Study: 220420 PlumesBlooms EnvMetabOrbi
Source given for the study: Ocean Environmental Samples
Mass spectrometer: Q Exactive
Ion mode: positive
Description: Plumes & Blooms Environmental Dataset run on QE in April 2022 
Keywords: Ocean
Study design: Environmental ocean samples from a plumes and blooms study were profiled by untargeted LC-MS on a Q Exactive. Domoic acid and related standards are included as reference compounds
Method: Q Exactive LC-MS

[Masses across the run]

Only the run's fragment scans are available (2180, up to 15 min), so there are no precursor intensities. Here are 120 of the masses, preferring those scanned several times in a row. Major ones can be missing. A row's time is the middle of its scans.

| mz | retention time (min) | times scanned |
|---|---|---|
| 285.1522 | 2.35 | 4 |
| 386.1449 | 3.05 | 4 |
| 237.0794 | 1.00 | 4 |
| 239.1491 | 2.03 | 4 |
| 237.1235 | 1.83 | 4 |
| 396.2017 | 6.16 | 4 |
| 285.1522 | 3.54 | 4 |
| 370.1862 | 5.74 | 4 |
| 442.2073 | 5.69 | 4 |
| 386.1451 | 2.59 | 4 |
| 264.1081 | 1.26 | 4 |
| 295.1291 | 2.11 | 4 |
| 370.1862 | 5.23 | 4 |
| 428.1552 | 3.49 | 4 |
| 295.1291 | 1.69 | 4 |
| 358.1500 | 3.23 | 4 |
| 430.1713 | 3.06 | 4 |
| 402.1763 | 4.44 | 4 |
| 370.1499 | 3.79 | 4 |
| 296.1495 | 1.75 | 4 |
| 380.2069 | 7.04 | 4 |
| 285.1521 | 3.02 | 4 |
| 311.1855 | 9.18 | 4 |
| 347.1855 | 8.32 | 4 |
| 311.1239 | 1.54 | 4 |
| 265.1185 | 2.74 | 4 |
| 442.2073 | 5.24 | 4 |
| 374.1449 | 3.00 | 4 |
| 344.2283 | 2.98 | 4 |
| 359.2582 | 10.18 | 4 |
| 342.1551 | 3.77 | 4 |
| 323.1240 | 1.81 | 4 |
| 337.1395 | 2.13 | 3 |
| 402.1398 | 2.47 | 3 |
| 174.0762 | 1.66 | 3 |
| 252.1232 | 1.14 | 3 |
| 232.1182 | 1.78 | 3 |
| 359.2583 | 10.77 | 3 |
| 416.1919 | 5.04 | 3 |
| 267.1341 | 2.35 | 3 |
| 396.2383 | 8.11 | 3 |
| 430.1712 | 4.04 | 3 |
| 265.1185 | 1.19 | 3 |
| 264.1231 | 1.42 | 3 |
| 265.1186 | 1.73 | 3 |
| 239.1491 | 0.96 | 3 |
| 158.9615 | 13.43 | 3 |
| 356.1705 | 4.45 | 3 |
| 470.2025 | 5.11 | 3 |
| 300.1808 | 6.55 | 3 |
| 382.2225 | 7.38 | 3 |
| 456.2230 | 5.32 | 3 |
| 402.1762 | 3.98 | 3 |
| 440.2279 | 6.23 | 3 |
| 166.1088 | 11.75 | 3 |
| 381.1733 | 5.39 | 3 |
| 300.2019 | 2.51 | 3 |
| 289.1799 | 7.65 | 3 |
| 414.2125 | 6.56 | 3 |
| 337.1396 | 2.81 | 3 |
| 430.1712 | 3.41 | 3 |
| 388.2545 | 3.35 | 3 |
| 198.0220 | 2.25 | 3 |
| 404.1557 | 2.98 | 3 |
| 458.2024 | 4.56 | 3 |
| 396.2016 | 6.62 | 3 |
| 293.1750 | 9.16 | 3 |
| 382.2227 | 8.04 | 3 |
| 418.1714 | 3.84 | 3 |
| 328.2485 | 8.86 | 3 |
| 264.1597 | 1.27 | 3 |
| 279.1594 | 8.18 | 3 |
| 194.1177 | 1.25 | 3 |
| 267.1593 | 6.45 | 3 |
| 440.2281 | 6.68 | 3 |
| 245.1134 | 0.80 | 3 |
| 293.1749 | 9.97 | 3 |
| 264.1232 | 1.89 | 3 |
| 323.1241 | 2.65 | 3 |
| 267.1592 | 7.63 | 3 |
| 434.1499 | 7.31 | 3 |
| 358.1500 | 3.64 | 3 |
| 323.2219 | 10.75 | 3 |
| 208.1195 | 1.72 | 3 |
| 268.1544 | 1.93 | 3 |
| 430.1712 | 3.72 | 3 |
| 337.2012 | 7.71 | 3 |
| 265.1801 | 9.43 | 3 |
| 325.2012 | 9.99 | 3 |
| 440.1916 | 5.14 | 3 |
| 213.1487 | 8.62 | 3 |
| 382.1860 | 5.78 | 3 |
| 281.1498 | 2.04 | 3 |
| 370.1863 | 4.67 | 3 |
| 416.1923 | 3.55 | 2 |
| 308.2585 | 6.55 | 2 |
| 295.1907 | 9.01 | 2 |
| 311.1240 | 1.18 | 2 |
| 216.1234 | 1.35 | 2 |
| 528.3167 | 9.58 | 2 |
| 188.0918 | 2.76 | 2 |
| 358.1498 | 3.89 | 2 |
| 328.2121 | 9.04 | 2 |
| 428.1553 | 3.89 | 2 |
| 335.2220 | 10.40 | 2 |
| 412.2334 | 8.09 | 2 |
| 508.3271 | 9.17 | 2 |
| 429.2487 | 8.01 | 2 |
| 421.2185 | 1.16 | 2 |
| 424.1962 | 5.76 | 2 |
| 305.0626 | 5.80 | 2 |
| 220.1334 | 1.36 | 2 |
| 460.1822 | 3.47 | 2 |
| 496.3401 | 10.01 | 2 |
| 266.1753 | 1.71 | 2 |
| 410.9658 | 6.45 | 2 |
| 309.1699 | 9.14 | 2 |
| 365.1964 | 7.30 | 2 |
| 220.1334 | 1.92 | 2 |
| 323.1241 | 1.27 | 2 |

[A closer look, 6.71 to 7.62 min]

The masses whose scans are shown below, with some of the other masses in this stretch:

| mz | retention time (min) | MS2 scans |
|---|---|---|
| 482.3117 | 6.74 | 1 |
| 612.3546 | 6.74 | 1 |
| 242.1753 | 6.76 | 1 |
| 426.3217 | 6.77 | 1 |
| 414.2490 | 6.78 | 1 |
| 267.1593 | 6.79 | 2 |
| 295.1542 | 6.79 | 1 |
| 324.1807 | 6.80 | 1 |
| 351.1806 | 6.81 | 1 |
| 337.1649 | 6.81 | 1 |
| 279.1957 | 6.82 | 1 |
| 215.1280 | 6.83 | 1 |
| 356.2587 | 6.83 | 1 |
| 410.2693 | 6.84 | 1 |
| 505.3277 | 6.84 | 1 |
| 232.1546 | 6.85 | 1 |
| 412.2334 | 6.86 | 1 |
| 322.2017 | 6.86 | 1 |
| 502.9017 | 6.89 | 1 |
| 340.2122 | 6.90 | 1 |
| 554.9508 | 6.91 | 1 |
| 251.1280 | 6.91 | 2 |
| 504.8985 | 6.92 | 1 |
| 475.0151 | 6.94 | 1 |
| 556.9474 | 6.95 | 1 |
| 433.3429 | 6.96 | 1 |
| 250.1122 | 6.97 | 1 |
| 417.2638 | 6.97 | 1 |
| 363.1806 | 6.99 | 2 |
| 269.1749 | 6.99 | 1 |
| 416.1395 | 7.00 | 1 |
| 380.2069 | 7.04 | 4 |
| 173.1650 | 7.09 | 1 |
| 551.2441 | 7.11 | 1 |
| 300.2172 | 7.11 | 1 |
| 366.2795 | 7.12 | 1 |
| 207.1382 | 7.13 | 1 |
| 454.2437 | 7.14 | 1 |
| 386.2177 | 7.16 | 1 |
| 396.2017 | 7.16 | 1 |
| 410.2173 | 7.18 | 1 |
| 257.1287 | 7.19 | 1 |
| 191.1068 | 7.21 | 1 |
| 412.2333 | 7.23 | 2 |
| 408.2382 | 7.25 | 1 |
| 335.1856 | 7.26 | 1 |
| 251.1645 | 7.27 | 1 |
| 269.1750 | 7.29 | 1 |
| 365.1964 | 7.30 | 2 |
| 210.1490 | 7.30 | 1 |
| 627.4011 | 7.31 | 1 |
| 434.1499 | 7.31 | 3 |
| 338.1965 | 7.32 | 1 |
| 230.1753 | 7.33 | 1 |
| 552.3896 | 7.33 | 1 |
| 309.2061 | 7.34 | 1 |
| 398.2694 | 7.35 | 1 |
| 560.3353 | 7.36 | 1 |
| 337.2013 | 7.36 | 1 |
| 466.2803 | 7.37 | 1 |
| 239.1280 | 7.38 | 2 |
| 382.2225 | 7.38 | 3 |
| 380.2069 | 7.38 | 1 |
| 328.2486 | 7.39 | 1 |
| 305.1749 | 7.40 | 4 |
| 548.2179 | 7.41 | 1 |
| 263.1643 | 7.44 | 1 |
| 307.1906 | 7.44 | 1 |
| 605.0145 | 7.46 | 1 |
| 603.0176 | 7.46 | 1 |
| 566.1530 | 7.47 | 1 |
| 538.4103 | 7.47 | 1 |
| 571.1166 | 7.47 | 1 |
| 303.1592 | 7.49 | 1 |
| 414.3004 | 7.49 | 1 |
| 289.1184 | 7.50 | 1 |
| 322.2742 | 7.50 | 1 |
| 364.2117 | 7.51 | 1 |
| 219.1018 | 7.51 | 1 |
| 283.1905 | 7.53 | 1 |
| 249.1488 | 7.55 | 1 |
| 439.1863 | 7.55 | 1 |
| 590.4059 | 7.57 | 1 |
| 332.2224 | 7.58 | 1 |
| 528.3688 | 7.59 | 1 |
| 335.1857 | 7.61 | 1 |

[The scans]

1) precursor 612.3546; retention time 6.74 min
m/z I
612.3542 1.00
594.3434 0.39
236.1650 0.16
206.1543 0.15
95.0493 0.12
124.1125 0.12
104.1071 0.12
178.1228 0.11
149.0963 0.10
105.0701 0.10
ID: Neutral losses: H2O to 594.3434. Ranked ion formulas (unconfirmed): C35H50NO8+ 0.77. The first would be C35H49NO8 as [M+H]+. Assuming C35H50NO8+: fragment formulas: 594.3434 C35H48NO7+, 236.1650 C14H22NO2+, 206.1543 C13H20NO+, 178.1228 C11H16NO+, 149.0963 C10H13O+, 124.1125 C8H14N+, 105.0701 C8H9+, 104.1071 C5H14NO+, 95.0493 C6H7O+.

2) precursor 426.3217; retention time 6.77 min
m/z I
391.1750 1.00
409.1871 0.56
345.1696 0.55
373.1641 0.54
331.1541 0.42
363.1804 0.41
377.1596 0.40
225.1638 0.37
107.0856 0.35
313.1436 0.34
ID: Low-mass fragments fit 107.0856 C8H11+.

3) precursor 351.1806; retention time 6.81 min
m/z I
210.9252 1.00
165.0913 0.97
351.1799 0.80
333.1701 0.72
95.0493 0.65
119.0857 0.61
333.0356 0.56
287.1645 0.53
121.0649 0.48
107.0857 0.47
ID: Likely formula C19H26O6 ([M+H]+, ion C19H27O6+). Confidence 0.87.
Peaks:
351.1799 precursor
333.1701 C19H25O5+
287.1645 C18H23O3+
165.0913 C10H13O2+
121.0649 C8H9O+
119.0857 C9H11+
107.0857 C8H11+
95.0493 C6H7O+

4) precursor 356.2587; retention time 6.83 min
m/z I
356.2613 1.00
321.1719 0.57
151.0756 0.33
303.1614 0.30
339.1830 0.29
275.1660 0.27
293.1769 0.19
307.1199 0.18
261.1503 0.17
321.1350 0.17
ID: Low-mass fragments fit 151.0756 C9H11O2+.

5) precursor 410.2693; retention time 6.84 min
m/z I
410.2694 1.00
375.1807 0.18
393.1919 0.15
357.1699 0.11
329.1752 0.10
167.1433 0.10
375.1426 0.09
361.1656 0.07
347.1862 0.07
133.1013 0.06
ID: Best ion formula, uncertain: C26H36NO3+. A better scan would help confirm this.

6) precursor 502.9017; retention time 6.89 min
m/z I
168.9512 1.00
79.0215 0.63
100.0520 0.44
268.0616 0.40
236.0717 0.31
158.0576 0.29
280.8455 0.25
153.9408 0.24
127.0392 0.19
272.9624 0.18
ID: Ranked ion formulas (unconfirmed): C10H13BrKN2O12S+ 0.59. The first would be C10H13BrN2O12S as [M+K]+. Assuming C10H13BrKN2O12S+: assigned product ions: 127.0392 C6H7O3+, 79.0215 C2H7OS+.

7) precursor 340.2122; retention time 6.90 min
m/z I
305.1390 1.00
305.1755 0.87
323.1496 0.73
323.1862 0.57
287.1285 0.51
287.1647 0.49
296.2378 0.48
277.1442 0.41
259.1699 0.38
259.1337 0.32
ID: Likely formula C18H26O5 ([M+NH4]+, ion C18H30NO5+). Confidence 0.96.
Peaks:
323.1862 C18H27O5+
305.1755 C18H25O4+
287.1647 C18H23O3+
277.1442 C16H21O4+
259.1699 C17H23O2+
259.1337 C16H19O3+

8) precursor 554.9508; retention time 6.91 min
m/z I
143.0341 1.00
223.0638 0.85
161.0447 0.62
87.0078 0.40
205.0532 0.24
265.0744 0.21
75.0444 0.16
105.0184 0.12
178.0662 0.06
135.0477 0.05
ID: Low-mass fragments fit 161.0447 C6H9O5+, 143.0341 C6H7O4+, 105.0184 C3H5O4+, 87.0078 C3H3O3+, 75.0444 C3H7O2+.

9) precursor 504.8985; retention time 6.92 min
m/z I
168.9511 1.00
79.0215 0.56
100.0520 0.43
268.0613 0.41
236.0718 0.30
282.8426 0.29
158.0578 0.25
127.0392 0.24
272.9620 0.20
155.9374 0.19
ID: Low-mass fragments fit 127.0392 C6H7O3+.

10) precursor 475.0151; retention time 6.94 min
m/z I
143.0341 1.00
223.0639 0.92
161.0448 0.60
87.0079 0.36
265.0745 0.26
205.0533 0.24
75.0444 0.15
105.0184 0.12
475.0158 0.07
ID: Likely metal adduct ion. Confidence 0.73.

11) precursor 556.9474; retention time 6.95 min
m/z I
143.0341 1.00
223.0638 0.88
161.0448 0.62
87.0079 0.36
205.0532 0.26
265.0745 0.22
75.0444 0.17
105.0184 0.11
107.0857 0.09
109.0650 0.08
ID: Low-mass fragments fit 161.0448 C6H9O5+, 143.0341 C6H7O4+, 109.0650 C7H9O+, 107.0857 C8H11+, 105.0184 C3H5O4+, 87.0079 C3H3O3+, 75.0444 C3H7O2+.

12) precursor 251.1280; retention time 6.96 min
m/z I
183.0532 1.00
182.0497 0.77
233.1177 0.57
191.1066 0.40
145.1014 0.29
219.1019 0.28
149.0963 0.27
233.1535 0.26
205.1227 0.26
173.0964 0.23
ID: Ion formula C14H19O4+; adduct and structure open. Confidence 1.00.
Peaks:
233.1177 C14H17O3+
219.1019 C13H15O3+
205.1227 C13H17O2+
191.1066 C12H15O2+
173.0964 C12H13O+
149.0963 C10H13O+

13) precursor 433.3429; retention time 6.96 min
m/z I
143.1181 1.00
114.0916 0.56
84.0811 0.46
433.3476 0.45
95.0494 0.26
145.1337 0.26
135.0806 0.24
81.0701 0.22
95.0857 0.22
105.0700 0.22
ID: Best ion formula, uncertain: C26H45N2O3+. Confidence 0.64.
Peaks:
433.3476 precursor
145.1337 C7H17N2O+
143.1181 C7H15N2O+
135.0806 C9H11O+
114.0916 C6H12NO+
105.0700 C8H9+
95.0857 C7H11+
95.0494 C6H7O+
84.0811 C5H10N+
81.0701 C6H9+

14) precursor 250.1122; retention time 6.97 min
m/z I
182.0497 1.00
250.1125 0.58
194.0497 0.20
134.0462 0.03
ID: [M+H]+ of C11H15N5S; best candidate, uncertain: N-(3-methylbut-2-enyl)-2-methylsulfanyl-7H-purin-6-amine, CSc1nc(NCC=C(C)C)c2[nH]cnc2n1. Confidence 0.61.
Peaks:
250.1125 precursor
194.0497 C7H8N5S+
182.0497 C6H8N5S+
Candidates for C11H15N5S [M+H]+, with the chance of each:
61% N-(3-methylbut-2-enyl)-2-methylsulfanyl-7H-purin-6-amine, CSc1nc(NCC=C(C)C)c2[nH]cnc2n1
39% none of these

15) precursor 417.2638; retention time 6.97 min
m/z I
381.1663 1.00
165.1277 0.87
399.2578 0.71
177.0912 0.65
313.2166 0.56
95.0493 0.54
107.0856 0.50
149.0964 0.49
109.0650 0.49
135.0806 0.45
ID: Best ion formula, uncertain: C25H37O5+. Confidence 0.85.
Peaks:
313.2166 C21H29O2+
177.0912 C11H13O2+
165.1277 C11H17O+
149.0964 C10H13O+
135.0806 C9H11O+
109.0650 C7H9O+
107.0856 C8H11+
95.0493 C6H7O+

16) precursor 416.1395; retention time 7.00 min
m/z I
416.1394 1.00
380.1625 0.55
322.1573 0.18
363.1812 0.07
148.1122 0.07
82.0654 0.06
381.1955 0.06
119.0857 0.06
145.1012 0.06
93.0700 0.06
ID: Neutral losses: HCl to 380.1625. Low-mass fragments fit 148.1122 C10H14N+, 119.0857 C9H11+, 93.0700 C7H9+, 82.0654 C5H8N+.

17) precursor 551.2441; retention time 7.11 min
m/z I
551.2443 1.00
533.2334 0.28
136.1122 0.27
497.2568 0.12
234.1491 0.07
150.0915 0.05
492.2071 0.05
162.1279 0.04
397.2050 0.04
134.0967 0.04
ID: Neutral losses: H2O to 533.2334. Low-mass fragments fit 162.1279 C11H16N+, 150.0915 C9H12NO+, 136.1122 C9H14N+, 134.0967 C9H12N+.

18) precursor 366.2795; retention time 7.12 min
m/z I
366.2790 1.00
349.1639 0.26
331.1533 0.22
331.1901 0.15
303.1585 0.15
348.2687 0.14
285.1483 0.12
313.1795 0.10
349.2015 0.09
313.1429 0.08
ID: Neutral losses: H2O to 348.2687.

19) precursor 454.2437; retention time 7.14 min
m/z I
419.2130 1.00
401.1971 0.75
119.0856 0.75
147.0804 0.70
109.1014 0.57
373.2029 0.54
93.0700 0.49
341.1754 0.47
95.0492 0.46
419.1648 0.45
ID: Ion formula C23H36NO8+; adduct and structure open. Confidence 0.99.
Peaks:
401.1971 C23H29O6+
341.1754 C21H25O4+
147.0804 C10H11O+
119.0856 C9H11+
109.1014 C8H13+
95.0492 C6H7O+
93.0700 C7H9+

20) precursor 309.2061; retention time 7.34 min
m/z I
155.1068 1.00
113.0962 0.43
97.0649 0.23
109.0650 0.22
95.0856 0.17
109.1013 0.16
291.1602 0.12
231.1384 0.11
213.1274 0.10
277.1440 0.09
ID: Ion formula C18H29O4+; adduct and structure open. Confidence 1.00.
Peaks:
231.1384 C15H19O2+
213.1274 C15H17O+
155.1068 C9H15O2+
113.0962 C7H13O+
109.1013 C8H13+
109.0650 C7H9O+
97.0649 C6H9O+
95.0856 C7H11+

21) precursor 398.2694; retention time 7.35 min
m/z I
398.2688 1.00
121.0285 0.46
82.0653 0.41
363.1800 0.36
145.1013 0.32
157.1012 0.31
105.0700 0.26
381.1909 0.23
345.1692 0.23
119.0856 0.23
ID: Best ion formula, uncertain: C25H36NO3+. Confidence 0.75.
Peaks:
398.2688 precursor
157.1012 C12H13+
121.0285 C7H5O2+
119.0856 C9H11+
105.0700 C8H9+
82.0653 C5H8N+

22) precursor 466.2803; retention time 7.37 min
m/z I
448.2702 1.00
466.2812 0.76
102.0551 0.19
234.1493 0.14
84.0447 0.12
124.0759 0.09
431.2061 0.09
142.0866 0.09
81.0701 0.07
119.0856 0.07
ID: Ion formula C25H40NO7+; adduct and structure open. Confidence 1.00.
Peaks:
466.2812 precursor
448.2702 C25H38NO6+
234.1493 C14H20NO2+
142.0866 C7H12NO2+
124.0759 C7H10NO+
119.0856 C9H11+
102.0551 C4H8NO2+
84.0447 C4H6NO+
81.0701 C6H9+

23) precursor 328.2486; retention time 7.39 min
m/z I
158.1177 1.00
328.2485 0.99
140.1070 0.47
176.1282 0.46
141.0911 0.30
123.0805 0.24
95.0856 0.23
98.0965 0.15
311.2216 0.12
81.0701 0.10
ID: [M+H]+ of C18H33NO4; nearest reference CC(C)CC1NC(=O)CCCCCCCC(C)OC(=O)CC1O, or a close isomer.
Peaks:
328.2485 precursor
176.1282 C8H18NO3+
158.1177 C8H16NO2+
140.1070 C8H14NO+
123.0805 C8H11O+

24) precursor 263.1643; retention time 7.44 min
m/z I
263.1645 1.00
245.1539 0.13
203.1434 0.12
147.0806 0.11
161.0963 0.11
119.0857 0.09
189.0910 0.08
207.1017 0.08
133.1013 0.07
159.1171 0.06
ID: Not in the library, but it fragments like Damsin (C=C1C(=O)OC2C1CCC(C)C1CCC(=O)C12C) offset by +14.0157 = +CH2. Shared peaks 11, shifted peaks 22. That gives C16H22O3 ([M+H]+). The link is tentative.
Peaks:
263.1645 precursor
245.1539 C16H21O2+
203.1434 C14H19O+
189.0910 C12H13O2+
161.0963 C11H13O+
159.1171 C12H15+
147.0806 C10H11O+
119.0857 C9H11+

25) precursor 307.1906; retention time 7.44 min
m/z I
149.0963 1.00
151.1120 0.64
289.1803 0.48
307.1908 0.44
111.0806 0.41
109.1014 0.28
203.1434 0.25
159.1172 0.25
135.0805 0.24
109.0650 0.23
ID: Ion formula C18H27O4+; adduct and structure open. Confidence 1.00.
Peaks:
307.1908 precursor
289.1803 C18H25O3+
203.1434 C14H19O+
159.1172 C12H15+
151.1120 C10H15O+
149.0963 C10H13O+
135.0805 C9H11O+
111.0806 C7H11O+
109.1014 C8H13+
109.0650 C7H9O+

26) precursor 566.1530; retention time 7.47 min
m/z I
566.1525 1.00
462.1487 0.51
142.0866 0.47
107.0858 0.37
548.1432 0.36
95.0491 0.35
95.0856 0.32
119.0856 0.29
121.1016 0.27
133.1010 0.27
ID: Best ion formula, uncertain: C29H23F3N3O6+. Confidence 0.57.
Peaks:
566.1525 precursor
548.1432 C29H21F3N3O5+
142.0866 C7H12NO2+
119.0856 C9H11+
95.0856 C7H11+
95.0491 C6H7O+

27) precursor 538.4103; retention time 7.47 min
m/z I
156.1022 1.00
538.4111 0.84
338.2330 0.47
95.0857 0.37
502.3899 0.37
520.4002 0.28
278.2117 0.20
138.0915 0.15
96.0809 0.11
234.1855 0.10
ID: Likely formula C31H55NO6 ([M+H]+, ion C31H56NO6+). Confidence 0.78.
Peaks:
538.4111 precursor
520.4002 C31H54NO5+
502.3899 C31H52NO4+
338.2330 C19H32NO4+
278.2117 C17H28NO2+
234.1855 C15H24NO+
156.1022 C8H14NO2+
138.0915 C8H12NO+
96.0809 C6H10N+
95.0857 C7H11+

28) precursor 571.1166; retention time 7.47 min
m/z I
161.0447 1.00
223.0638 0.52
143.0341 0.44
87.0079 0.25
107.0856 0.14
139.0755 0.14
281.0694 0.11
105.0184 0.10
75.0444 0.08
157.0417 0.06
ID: Low-mass fragments fit 161.0447 C6H9O5+, 143.0341 C6H7O4+, 139.0755 C8H11O2+, 107.0856 C8H11+, 105.0184 C3H5O4+, 87.0079 C3H3O3+, 75.0444 C3H7O2+.

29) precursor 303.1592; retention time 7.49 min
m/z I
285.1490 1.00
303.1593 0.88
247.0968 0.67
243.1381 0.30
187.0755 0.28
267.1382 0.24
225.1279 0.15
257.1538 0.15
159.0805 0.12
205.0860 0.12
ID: Ion formula C18H23O4+; adduct and structure open. Confidence 1.00.
Peaks:
303.1593 precursor
285.1490 C18H21O3+
267.1382 C18H19O2+
257.1538 C17H21O2+
247.0968 C14H15O4+
243.1381 C16H19O2+
225.1279 C16H17O+
205.0860 C12H13O3+
187.0755 C12H11O2+
159.0805 C11H11O+

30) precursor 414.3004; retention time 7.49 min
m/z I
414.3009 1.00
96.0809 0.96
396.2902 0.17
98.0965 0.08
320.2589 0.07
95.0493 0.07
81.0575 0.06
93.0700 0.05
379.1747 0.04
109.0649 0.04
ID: Ion formula C26H40NO3+; adduct and structure open. Confidence 0.99.
Peaks:
414.3009 precursor
396.2902 C26H38NO2+
320.2589 C20H34NO2+
109.0649 C7H9O+
98.0965 C6H12N+
96.0809 C6H10N+
95.0493 C6H7O+
93.0700 C7H9+

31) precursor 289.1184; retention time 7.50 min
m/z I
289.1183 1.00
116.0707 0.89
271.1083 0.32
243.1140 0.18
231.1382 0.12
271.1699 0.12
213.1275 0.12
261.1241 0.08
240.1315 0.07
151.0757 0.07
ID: Likely formula C15H16N2O4 ([M+H]+, ion C15H17N2O4+). A better scan would help confirm this. Confidence 0.90.
Peaks:
289.1183 precursor
271.1083 C15H15N2O3+
261.1241 C14H17N2O3+
243.1140 C14H15N2O2+
151.0757 C9H11O2+
116.0707 C5H10NO2+

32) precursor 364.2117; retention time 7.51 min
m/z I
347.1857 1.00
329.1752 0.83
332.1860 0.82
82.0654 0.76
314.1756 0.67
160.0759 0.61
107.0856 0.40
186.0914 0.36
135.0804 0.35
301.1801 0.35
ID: Ion formula C20H30NO5+; adduct and structure open. Confidence 0.99.
Peaks:
347.1857 C20H27O5+
332.1860 C19H26NO4+
329.1752 C20H25O4+
314.1756 C19H24NO3+
301.1801 C19H25O3+
186.0914 C12H12NO+
160.0759 C10H10NO+
135.0804 C9H11O+
107.0856 C8H11+

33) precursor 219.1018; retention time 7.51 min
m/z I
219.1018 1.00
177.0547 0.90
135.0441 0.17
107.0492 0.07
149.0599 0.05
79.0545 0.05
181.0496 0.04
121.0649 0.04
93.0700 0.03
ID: Ion formula C13H15O3+; adduct and structure open. Confidence 1.00.
Peaks:
219.1018 precursor
177.0547 C10H9O3+
149.0599 C9H9O2+
135.0441 C8H7O2+
121.0649 C8H9O+
107.0492 C7H7O+
79.0545 C6H7+

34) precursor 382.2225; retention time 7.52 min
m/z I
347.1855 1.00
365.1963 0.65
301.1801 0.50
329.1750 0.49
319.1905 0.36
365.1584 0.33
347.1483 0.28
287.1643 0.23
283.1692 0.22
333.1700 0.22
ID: Ion formula C20H32NO6+; adduct and structure open. Confidence 1.00.
Peaks:
365.1963 C20H29O6+
347.1855 C20H27O5+
333.1700 C19H25O5+
329.1750 C20H25O4+
319.1905 C19H27O4+
301.1801 C19H25O3+
287.1643 C18H23O3+
283.1692 C19H23O2+

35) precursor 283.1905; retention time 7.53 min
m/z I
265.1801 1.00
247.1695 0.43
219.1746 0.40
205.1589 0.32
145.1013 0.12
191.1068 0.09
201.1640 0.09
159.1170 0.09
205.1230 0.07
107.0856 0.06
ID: Likely formula C16H26O4 ([M+H]+, ion C16H27O4+). Confidence 0.98.
Peaks:
265.1801 C16H25O3+
247.1695 C16H23O2+
219.1746 C15H23O+
205.1589 C14H21O+
205.1230 C13H17O2+
201.1640 C15H21+
107.0856 C8H11+

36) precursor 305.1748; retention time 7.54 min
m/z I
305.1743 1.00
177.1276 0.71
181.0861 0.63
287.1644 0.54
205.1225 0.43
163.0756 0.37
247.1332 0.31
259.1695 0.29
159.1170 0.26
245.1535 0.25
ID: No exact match. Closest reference: Dihydroartemisinin, CC1CCC2C(C)C(O)OC3OC4(C)CCC1C32OO4 ([M+H-2H2O]+ 249.1485), shifted by +56.0262 (+C3H4O). 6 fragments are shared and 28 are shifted. That gives C18H25O4+. The scaffold is a hypothesis.
Peaks:
305.1743 precursor
287.1644 C18H23O3+
259.1695 C17H23O2+
247.1332 C15H19O3+
245.1535 C16H21O2+
205.1225 C13H17O2+
181.0861 C10H13O3+
177.1276 C12H17O+

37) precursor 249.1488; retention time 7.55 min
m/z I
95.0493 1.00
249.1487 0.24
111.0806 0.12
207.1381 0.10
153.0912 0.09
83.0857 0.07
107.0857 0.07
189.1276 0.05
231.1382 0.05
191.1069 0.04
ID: Ion formula C15H21O3+; adduct and structure open. Confidence 1.00.
Peaks:
249.1487 precursor
231.1382 C15H19O2+
207.1381 C13H19O2+
191.1069 C12H15O2+
189.1276 C13H17O+
153.0912 C9H13O2+
111.0806 C7H11O+
107.0857 C8H11+
95.0493 C6H7O+
83.0857 C6H11+

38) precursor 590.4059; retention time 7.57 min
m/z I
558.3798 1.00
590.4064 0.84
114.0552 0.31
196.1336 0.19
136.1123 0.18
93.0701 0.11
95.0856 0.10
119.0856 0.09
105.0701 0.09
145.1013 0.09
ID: Likely formula C34H55NO7 ([M+H]+, ion C34H56NO7+). Confidence 0.84.
Peaks:
590.4064 precursor
558.3798 C33H52NO6+
196.1336 C11H18NO2+
136.1123 C9H14N+
119.0856 C9H11+
114.0552 C5H8NO2+
105.0701 C8H9+
95.0856 C7H11+
93.0701 C7H9+

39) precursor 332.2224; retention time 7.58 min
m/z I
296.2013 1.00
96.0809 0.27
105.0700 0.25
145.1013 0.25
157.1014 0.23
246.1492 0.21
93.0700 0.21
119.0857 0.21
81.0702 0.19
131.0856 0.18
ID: Ion formula C20H30NO3+; adduct and structure open. Confidence 1.00.
Peaks:
296.2013 C20H26NO+
246.1492 C15H20NO2+
157.1014 C12H13+
131.0856 C10H11+
119.0857 C9H11+
105.0700 C8H9+
96.0809 C6H10N+
93.0700 C7H9+
81.0702 C6H9+

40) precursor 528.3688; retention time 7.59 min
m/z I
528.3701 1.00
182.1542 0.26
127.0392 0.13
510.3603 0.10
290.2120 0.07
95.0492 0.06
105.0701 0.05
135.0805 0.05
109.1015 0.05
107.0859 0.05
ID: Ion formula C32H50NO5+; adduct and structure open. Confidence 0.98.
Peaks:
528.3701 precursor
290.2120 C18H28NO2+
182.1542 C11H20NO+
135.0805 C9H11O+
127.0392 C6H7O3+
109.1015 C8H13+
107.0859 C8H11+
105.0701 C8H9+
95.0492 C6H7O+

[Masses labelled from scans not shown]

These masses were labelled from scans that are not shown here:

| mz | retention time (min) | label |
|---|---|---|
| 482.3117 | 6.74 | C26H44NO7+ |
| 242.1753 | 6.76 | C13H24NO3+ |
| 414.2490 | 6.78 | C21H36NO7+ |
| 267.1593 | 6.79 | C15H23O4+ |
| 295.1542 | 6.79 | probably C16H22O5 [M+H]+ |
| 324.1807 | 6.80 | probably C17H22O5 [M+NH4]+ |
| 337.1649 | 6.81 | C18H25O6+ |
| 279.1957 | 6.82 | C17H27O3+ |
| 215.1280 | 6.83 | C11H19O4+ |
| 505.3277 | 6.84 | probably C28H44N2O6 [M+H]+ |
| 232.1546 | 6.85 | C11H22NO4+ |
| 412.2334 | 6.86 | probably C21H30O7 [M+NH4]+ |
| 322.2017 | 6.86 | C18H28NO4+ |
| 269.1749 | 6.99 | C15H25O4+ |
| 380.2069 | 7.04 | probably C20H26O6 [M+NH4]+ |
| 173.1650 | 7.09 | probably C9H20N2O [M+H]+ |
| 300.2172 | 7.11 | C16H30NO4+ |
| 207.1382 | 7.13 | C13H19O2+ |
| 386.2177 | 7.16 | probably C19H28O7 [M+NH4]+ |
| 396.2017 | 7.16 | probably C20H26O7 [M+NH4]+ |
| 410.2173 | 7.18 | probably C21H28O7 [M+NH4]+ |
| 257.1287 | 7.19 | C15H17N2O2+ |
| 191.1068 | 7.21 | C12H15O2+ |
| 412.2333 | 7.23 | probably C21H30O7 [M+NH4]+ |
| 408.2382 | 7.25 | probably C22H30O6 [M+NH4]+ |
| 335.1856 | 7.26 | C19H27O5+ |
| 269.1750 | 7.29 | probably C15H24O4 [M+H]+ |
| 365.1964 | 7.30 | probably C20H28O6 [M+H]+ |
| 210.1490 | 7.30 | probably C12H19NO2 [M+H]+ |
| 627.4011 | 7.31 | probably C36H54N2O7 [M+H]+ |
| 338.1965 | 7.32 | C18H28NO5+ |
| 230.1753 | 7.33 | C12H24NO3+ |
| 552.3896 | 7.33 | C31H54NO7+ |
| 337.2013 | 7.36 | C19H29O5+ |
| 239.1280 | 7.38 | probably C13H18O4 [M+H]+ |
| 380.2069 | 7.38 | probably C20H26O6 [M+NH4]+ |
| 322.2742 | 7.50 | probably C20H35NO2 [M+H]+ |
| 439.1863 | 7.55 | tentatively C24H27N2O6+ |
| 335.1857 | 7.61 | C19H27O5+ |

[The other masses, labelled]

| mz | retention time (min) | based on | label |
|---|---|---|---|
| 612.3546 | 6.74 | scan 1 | not assigned |
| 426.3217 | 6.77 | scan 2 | not assigned |
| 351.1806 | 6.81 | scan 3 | probably C19H26O6 [M+H]+ |
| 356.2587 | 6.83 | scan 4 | not assigned |
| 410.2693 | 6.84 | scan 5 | tentatively C26H36NO3+ |
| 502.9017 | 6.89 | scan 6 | not assigned |
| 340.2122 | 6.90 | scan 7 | probably C18H26O5 [M+NH4]+ |
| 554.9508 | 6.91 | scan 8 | not assigned |
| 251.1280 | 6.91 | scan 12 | C14H19O4+ |
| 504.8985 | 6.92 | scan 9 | not assigned |
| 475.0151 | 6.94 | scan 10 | probably a metal adduct ion |
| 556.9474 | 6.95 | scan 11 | not assigned |
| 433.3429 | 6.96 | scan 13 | tentatively C26H45N2O3+ |
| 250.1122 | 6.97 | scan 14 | tentatively N-(3-methylbut-2-enyl)-2-methylsulfanyl-7H-purin-6-amine, C11H15N5S [M+H]+ |
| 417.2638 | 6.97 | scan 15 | tentatively C25H37O5+ |
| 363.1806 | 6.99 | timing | probably [M+H]+ of the molecule that gives 380.2069 (C20H26O6) |
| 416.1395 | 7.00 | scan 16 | not assigned |
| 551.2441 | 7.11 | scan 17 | not assigned |
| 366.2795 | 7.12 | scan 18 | not assigned |
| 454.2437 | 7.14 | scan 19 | C23H36NO8+ |
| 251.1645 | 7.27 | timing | probably [M+H-H2O]+ of the molecule that gives 269.1750 (C15H24O4) |
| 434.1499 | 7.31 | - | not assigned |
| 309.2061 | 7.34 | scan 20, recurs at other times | C18H29O4+ (perhaps background, or a peak's tail) |
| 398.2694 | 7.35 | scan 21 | tentatively C25H36NO3+ |
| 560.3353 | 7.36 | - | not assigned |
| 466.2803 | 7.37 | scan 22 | C25H40NO7+ |
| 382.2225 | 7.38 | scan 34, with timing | probably [M+NH4]+ of the molecule that gives 365.1964 (C20H28O6) |
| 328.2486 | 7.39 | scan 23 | tentatively CC(C)CC1NC(=O)CCCCCCCC(C)OC(=O)CC1O or an isomer, C18H33NO4 [M+H]+ |
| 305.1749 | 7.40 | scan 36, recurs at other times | C18H25O4+ (perhaps background, or a peak's tail) |
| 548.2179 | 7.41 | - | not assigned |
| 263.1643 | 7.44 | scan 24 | probably C16H22O3 [M+H]+ |
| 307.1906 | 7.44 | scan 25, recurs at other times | C18H27O4+ (perhaps background, or a peak's tail) |
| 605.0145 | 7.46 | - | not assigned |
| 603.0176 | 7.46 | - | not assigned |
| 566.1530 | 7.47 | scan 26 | tentatively C29H23F3N3O6+ |
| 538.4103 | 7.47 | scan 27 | probably C31H55NO6 [M+H]+ |
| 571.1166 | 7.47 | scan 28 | not assigned |
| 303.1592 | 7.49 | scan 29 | C18H23O4+ |
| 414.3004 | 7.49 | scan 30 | C26H40NO3+ |
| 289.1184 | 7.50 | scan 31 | probably C15H16N2O4 [M+H]+ |
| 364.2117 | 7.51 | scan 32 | C20H30NO5+ |
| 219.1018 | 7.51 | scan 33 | C13H15O3+ |
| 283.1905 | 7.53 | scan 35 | probably C16H26O4 [M+H]+ |
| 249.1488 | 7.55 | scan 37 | C15H21O3+ |
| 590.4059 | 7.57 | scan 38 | probably C34H55NO7 [M+H]+ |
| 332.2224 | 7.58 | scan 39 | C20H30NO3+ |
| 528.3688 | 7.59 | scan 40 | C32H50NO5+ |

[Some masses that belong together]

- At 7.04 min, 2 masses probably come from one molecule, C20H26O6: 380.2069 [M+NH4]+ and 363.1806 [M+H]+.
- At 7.29 min, 2 masses probably come from one molecule, C15H24O4: 269.1750 [M+H]+ and 251.1645 [M+H-H2O]+.
- At 7.30 min, 2 masses probably come from one molecule, C20H28O6: 365.1964 [M+H]+ and 382.2225 [M+NH4]+.